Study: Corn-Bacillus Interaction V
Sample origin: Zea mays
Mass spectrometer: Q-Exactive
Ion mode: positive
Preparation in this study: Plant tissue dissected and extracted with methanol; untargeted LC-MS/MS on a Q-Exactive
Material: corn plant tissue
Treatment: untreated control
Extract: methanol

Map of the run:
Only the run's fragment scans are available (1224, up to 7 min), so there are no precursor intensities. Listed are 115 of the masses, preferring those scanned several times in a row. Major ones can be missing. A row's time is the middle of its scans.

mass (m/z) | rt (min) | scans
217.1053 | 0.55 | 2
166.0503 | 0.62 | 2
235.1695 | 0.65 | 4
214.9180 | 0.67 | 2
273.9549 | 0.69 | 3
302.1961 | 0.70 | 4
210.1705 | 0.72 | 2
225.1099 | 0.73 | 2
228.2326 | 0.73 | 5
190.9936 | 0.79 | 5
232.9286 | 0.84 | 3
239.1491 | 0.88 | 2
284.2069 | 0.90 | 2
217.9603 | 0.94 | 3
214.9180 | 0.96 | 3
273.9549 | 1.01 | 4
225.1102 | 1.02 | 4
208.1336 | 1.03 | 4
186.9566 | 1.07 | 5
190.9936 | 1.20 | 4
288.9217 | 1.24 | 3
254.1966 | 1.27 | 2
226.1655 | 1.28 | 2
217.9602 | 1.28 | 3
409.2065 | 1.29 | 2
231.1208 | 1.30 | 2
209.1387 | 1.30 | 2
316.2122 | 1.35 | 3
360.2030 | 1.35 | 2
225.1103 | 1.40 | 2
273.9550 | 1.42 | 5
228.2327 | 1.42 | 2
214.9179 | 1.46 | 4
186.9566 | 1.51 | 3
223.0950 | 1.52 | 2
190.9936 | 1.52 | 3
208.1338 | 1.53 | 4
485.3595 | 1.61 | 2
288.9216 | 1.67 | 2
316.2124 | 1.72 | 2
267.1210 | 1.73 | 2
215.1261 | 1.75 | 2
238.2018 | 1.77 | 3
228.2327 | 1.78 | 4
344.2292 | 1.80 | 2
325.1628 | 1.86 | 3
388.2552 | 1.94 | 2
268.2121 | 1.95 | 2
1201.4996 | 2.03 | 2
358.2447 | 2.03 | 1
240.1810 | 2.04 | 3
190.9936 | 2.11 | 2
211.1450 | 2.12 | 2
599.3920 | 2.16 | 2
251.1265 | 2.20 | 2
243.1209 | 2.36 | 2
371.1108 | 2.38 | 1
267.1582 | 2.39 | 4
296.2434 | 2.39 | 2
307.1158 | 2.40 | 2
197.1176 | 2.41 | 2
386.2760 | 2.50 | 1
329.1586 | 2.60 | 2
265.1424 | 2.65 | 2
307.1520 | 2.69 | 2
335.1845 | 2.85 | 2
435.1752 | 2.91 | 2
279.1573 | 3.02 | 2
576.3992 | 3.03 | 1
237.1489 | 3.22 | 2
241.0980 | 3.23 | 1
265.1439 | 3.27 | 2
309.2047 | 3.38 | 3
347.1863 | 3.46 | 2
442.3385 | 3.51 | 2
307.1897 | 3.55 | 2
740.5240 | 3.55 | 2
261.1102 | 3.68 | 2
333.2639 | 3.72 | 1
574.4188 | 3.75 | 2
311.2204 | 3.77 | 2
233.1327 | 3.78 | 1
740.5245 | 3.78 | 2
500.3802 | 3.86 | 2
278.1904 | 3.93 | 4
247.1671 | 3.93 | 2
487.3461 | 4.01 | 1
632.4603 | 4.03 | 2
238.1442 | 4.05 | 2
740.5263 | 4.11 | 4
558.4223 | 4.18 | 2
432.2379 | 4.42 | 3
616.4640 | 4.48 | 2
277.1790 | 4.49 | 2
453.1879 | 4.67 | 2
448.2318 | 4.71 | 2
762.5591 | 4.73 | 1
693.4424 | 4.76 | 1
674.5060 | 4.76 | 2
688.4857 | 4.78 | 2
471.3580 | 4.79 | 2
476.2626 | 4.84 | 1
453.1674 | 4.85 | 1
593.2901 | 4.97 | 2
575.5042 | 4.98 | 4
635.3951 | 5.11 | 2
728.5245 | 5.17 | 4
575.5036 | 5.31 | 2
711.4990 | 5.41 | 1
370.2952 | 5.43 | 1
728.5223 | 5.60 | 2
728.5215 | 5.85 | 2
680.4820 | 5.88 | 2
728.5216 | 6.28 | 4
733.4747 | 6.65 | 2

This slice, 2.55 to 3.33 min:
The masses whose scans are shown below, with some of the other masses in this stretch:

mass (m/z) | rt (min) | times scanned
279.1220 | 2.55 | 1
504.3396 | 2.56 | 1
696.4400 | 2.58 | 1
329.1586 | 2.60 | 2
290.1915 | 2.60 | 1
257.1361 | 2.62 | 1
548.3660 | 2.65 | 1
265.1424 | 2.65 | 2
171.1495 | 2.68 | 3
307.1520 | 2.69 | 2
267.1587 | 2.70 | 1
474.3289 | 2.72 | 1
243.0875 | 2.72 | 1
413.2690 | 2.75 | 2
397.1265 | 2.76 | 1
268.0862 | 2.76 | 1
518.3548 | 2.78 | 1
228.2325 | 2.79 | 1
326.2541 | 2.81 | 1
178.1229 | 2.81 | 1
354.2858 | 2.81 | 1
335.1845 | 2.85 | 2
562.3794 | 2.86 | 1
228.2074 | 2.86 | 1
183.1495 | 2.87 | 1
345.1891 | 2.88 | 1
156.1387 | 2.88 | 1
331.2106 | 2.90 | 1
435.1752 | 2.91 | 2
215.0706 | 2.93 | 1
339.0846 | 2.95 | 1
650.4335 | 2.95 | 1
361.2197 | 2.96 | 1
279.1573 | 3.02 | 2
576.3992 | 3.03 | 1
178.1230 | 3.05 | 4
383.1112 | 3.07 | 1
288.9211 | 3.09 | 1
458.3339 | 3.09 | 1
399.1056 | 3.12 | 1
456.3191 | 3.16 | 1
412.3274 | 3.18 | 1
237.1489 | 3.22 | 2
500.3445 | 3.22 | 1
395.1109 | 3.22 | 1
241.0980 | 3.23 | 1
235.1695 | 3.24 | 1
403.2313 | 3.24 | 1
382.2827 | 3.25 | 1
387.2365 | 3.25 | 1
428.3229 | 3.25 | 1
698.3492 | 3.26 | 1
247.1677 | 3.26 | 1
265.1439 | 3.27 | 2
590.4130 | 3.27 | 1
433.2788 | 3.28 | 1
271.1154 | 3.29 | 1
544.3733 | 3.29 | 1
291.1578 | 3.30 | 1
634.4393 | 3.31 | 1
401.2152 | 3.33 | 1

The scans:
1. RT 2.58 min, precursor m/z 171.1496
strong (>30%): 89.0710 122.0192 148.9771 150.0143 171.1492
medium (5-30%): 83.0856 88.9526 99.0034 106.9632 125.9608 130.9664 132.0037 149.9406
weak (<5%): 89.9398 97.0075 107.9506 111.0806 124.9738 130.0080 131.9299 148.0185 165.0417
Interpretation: Tentative composition C9H19N2O+. This spectrum alone may not be enough to confirm it. Some main peaks are unassigned, so the spectrum may be mixed.

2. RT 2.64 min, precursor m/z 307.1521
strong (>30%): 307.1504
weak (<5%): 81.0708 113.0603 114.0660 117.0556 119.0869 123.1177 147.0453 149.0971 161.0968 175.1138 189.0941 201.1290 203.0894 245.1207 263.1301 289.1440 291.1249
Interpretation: Tentative composition C15H24NaO5+. A better scan would help confirm this.

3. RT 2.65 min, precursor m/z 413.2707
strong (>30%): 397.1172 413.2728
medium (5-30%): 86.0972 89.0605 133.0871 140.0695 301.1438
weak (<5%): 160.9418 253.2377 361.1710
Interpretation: Small ions: 89.0605 C4H9O2+, 86.0972 C5H12N+. Commonly read as 89.0605 (polyethylene glycol unit), 86.0972 (leucine or isoleucine immonium), though other structures fit. Formula: undetermined. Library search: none.

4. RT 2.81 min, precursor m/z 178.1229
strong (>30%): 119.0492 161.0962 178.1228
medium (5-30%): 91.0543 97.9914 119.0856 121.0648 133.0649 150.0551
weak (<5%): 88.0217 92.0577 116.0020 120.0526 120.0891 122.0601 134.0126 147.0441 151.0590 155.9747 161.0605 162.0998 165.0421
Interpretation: Composition C11H16NO+; not identified further. (p = 1.00).
Peak formulas, by exact mass: 91.0543 C7H7+ (loss of C4H9NO) | 119.0492 C8H7O+ (loss of C3H9N) | 119.0856 C9H11+ (loss of C2H5NO) | 121.0648 C8H9O+ (loss of C3H7N) | 133.0649 C9H9O+ (loss of C2H7N) | 161.0962 C11H13O+ (loss of NH3) | 178.1228 C11H16NO+ (precursor)

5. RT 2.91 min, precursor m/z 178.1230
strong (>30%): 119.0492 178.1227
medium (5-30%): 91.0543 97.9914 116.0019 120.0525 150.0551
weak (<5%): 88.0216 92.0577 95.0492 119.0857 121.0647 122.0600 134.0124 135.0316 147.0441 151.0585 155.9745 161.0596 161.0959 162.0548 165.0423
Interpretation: Composition C11H16NO+; not identified further. (p = 0.96).
Peak formulas, by exact mass: 91.0543 C7H7+ (loss of C4H9NO) | 119.0492 C8H7O+ (loss of C3H9N) | 161.0959 C11H13O+ (loss of NH3) | 178.1227 C11H16NO+ (precursor)

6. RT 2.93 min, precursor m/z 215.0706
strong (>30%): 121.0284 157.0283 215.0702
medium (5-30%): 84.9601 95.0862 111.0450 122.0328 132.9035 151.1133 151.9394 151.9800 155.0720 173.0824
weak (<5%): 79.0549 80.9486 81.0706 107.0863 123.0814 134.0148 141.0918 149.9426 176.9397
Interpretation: Ion C13H11O3+, likely [M+H]+ of C13H10O3; structure open. (p = 0.96).
Chance of each structure for C13H10O3 [M+H]+: 4,4'-Dihydroxybenzophenone, O=C(c1ccc(O)cc1)c1ccc(O)cc1 14% | Phenyl salicylate, O=C(Oc1ccccc1)c1ccccc1O 11% | other 75%
Peak formulas, by exact mass: 79.0549 C6H7+ (loss of C7H4O3) | 111.0450 C6H7O2+ (loss of C7H4O) | 121.0284 C7H5O2+ (loss of C6H6O) | 215.0702 C13H11O3+ (precursor)

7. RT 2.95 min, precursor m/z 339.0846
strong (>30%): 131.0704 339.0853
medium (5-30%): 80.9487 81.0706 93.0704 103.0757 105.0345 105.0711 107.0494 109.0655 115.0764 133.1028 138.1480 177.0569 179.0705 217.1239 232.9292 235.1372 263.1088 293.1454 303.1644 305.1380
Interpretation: Ion C17H16NaO6+, likely [M+Na]+ of C17H16O6; structure open. This ion alone may not settle the call. (p = 0.93).
Peak formulas, by exact mass: 81.0706 C6H9+ | 93.0704 C7H9+ | 103.0757 C5H11O2+ | 105.0345 C7H5O+ | 107.0494 C7H7O+ | 109.0655 C7H9O+ | 115.0764 C6H11O2+ | 131.0704 C6H11O3+ | 179.0705 C10H11O3+ (loss of C7H5NaO3) | 339.0853 C17H16NaO6+ (precursor)

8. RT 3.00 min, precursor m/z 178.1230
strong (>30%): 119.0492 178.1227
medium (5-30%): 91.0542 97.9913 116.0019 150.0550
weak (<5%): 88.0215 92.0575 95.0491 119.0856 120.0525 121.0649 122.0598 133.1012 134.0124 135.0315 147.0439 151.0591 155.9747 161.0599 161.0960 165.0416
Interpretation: Composition C11H16NO+; not identified further. (p = 0.96).
Peak formulas, by exact mass: 91.0542 C7H7+ (loss of C4H9NO) | 119.0492 C8H7O+ (loss of C3H9N) | 161.0960 C11H13O+ (loss of NH3) | 178.1227 C11H16NO+ (precursor)

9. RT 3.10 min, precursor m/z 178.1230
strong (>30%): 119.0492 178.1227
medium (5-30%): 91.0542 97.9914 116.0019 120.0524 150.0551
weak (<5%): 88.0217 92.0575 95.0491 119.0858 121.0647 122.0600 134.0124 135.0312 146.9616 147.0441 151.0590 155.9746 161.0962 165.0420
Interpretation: Composition C11H16NO+; not identified further. (p = 0.96).
Peak formulas, by exact mass: 91.0542 C7H7+ (loss of C4H9NO) | 119.0492 C8H7O+ (loss of C3H9N) | 178.1227 C11H16NO+ (precursor)

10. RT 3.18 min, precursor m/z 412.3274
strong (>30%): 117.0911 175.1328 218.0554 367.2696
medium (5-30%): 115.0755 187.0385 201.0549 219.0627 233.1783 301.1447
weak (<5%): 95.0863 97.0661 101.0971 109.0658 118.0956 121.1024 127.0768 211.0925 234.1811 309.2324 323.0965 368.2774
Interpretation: Ion C20H46NO7+, likely [M+NH4]+ of C20H42O7; structure open. (p = 0.89). Class: Organooxygen compounds. A better scan would help confirm this.
Chance of each structure for C20H42O7 [M+NH4]+: CCOCC(C)OCC(C)OCC(C)OCC(C)OCC(C)OCC(C)O 30% | CCOC(C)COC(C)COC(C)COC(C)COC(C)COC(C)CO 20% | other 50%
Peak formulas, by exact mass: 95.0863 C7H11+ | 109.0658 C7H9O+ | 115.0755 C6H11O2+ | 117.0911 C6H13O2+ | 175.1328 C9H19O3+ | 367.2696 C18H39O7+ (loss of C2H7N)

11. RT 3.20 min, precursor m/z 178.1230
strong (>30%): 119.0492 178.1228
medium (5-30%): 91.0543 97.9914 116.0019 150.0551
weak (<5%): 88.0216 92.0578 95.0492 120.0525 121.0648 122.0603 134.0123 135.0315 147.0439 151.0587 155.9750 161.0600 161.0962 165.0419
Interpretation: Composition C11H16NO+; not identified further. (p = 0.96).
Peak formulas, by exact mass: 91.0543 C7H7+ (loss of C4H9NO) | 119.0492 C8H7O+ (loss of C3H9N) | 178.1228 C11H16NO+ (precursor)

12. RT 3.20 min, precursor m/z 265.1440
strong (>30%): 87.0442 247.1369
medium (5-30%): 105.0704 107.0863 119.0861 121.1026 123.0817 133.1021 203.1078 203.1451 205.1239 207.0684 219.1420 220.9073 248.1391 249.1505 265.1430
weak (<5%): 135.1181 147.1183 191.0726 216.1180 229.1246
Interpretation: Composition C15H21O4+; not identified further. (p = 0.98).
Peak formulas, by exact mass: 87.0442 C4H7O2+ (loss of C11H14O2) | 105.0704 C8H9+ (loss of C7H12O4) | 107.0863 C8H11+ (loss of C7H10O4) | 119.0861 C9H11+ (loss of C6H10O4) | 133.1021 C10H13+ (loss of C5H8O4) | 203.1078 C13H15O2+ (loss of C2H6O2) | 265.1430 C15H21O4+ (precursor)

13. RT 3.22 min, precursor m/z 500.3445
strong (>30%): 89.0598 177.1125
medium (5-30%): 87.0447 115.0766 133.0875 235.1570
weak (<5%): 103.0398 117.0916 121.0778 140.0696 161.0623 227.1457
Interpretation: Small ions: 89.0598 C4H9O2+, 87.0447 C4H7O2+. Commonly read as 89.0598 (polyethylene glycol unit), though other structures fit. Formula: undetermined. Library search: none.

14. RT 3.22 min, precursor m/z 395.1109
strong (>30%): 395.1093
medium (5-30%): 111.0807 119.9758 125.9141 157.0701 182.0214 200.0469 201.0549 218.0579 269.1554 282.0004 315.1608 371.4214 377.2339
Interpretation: Tentative composition C20H20NaO7+. (p = 0.74).
Peak formulas, by exact mass: 111.0807 C7H11O+ | 182.0214 C8H6O5+• | 200.0469 C12H8O3+• | 201.0549 C12H9O3+ (loss of C8H11NaO4) | 218.0579 C12H10O4+• | 395.1093 C20H20NaO7+ (precursor)

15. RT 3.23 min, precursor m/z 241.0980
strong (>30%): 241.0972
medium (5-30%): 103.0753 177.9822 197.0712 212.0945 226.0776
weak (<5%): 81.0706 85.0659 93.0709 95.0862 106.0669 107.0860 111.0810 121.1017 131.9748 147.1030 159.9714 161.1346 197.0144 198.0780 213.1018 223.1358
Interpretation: Formula candidates: C14H13N2O2+ 0.83. If C14H13N2O2+: peaks explained: 213.1018 C13H13N2O+, 197.0712 C12H9N2O+, 93.0709 C7H9+, 81.0706 C6H9+. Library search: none.

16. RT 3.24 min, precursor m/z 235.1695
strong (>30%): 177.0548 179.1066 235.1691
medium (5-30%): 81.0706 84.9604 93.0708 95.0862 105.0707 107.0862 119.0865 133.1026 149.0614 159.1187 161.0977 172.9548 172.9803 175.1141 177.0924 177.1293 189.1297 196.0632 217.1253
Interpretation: Ion C15H23O2+, likely [M+H]+ of C15H22O2; structure open.

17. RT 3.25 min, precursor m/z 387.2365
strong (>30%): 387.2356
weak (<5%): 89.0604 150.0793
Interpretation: Composition C18H36NaO7+; not identified further. This ion alone may not settle the call.

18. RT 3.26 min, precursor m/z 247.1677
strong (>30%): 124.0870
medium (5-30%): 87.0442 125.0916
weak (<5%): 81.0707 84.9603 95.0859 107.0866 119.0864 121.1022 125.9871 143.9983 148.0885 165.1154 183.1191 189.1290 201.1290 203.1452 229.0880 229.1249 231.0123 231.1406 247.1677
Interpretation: Tentative composition C12H19N6+. A better scan would help confirm this. (p = 0.75).
Peak formulas, by exact mass: 124.0870 C6H10N3+ (loss of C6H9N3) | 247.1677 C12H19N6+ (precursor)

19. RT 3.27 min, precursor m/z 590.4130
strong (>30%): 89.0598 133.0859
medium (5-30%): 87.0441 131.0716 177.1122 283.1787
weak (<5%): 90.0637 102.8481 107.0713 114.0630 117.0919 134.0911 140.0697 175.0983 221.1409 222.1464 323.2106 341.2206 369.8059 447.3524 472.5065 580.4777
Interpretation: Ion C27H60NO12+, likely [M+NH4]+ of C27H56O12; structure open. (p = 0.77).
Chance of each structure for C27H56O12 [M+NH4]+: CC(CO)OCC(C)OCC(C)OCC(C)OCC(C)OCCOCCOCCOCCOCCOCCO (in silico) 13% | CCC(C)COCCOCCOCCOCCOCCOCCOCCOCCOCCOCCOCCO 7% | CCCCCOCCOCCOCCOCCOCCOCCOCCOCCOCCOCCOCCO 3% | other 77%
Peak formulas, by exact mass: 87.0441 C4H7O2+ | 89.0598 C4H9O2+ | 133.0859 C6H13O3+ | 177.1122 C8H17O4+

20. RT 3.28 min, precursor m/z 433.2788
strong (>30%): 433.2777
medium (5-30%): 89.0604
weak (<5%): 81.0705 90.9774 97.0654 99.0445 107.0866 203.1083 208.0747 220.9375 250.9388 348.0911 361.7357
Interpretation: Ion C20H42NaO8+, likely [M+Na]+ of C20H42O8; structure open. This ion alone may not settle the call. (p = 0.91).
Peak formulas, by exact mass: 81.0705 C6H9+ | 89.0604 C4H9O2+ | 97.0654 C6H9O+ | 99.0445 C5H7O2+ | 107.0866 C8H11+ | 433.2777 C20H42NaO8+ (precursor)

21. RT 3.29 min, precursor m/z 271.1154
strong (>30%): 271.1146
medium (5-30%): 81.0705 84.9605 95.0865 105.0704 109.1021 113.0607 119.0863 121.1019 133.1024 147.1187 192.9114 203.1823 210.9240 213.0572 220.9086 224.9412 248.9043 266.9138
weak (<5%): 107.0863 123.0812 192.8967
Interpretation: Likely inorganic or metal-containing ion. A better scan would help confirm this. (p = 0.78)

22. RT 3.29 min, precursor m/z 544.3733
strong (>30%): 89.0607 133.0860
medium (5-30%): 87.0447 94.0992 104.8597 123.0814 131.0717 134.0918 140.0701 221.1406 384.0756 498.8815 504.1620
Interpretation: Tentative composition C25H54NO11+. (p = 0.82).
Peak formulas, by exact mass: 87.0447 C4H7O2+ | 89.0607 C4H9O2+ | 123.0814 C8H11O+ | 133.0860 C6H13O3+

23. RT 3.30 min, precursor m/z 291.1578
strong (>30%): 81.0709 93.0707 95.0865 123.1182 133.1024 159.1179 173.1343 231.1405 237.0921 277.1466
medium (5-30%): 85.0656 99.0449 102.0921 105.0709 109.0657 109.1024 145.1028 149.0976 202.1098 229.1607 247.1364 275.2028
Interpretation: Tentative composition C17H23O4+. A better scan would help confirm this.

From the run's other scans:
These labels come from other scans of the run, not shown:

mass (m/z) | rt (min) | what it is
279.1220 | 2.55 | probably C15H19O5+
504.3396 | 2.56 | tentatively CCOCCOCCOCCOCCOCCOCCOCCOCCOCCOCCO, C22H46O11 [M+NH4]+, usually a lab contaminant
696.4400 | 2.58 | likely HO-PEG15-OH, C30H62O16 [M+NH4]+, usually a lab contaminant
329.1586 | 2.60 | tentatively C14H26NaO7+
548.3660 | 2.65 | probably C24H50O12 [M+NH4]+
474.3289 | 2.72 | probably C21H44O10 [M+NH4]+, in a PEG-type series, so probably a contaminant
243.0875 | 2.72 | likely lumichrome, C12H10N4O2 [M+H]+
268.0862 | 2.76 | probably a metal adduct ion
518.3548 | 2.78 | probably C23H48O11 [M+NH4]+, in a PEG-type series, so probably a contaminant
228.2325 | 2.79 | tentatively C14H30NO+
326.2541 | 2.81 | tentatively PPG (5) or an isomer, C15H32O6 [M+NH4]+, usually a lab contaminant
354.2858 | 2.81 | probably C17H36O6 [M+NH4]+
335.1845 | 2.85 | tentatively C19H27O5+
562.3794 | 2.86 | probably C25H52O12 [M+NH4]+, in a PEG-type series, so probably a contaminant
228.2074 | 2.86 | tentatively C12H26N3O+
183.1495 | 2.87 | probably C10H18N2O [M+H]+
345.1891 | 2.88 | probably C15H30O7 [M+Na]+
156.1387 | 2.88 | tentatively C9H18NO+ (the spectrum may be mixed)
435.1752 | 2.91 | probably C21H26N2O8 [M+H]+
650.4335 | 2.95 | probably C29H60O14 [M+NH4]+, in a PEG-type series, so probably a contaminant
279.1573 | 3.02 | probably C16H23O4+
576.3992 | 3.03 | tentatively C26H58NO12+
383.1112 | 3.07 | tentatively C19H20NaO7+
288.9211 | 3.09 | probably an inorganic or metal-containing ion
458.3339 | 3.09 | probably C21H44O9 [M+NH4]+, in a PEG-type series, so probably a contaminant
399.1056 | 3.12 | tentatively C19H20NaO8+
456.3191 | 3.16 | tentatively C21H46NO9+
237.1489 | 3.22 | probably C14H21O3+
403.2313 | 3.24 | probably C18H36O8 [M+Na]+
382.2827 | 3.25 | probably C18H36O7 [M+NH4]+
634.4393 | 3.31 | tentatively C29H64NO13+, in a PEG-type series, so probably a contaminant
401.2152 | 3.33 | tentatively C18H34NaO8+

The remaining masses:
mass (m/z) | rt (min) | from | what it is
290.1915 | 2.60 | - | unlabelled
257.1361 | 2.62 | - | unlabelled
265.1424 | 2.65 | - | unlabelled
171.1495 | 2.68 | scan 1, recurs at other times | tentatively C9H19N2O+ (the spectrum may be mixed) (perhaps background, or a peak's tail)
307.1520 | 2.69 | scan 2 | tentatively C15H24NaO5+
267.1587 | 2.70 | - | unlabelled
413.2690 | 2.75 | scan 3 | unlabelled
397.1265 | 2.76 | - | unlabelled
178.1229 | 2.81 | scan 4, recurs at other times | C11H16NO+ (perhaps background, or a peak's tail)
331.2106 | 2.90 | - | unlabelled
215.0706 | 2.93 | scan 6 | probably C13H10O3 [M+H]+
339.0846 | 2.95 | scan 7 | probably C17H16O6 [M+Na]+
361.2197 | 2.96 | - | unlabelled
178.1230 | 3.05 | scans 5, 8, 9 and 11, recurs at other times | C11H16NO+ (perhaps background, or a peak's tail)
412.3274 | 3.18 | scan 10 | probably C20H42O7 [M+NH4]+
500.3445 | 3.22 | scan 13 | unlabelled
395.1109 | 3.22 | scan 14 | tentatively C20H20NaO7+
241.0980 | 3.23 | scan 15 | unlabelled
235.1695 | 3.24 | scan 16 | probably C15H22O2 [M+H]+
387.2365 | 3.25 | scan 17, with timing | probably [M+Na]+ of the molecule that gives 382.2827 (C18H36O7)
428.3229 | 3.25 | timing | probably [M+NH4]+ of the molecule that gives 433.2788 (C20H42O8)
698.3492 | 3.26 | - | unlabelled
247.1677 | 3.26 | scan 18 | tentatively C12H19N6+
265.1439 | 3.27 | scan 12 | C15H21O4+
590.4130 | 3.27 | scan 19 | probably C27H56O12 [M+NH4]+, in a PEG-type series, so probably a contaminant
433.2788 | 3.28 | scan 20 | probably C20H42O8 [M+Na]+
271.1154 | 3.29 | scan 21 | probably an inorganic or metal-containing ion
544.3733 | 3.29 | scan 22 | tentatively C25H54NO11+
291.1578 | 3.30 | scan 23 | tentatively C17H23O4+

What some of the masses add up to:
- At 3.25 min, 2 masses probably come from one molecule, C18H36O7: 382.2827 [M+NH4]+ and 387.2365 [M+Na]+.
- At 3.28 min, 2 masses probably come from one molecule, C20H42O8: 433.2788 [M+Na]+ and 428.3229 [M+NH4]+.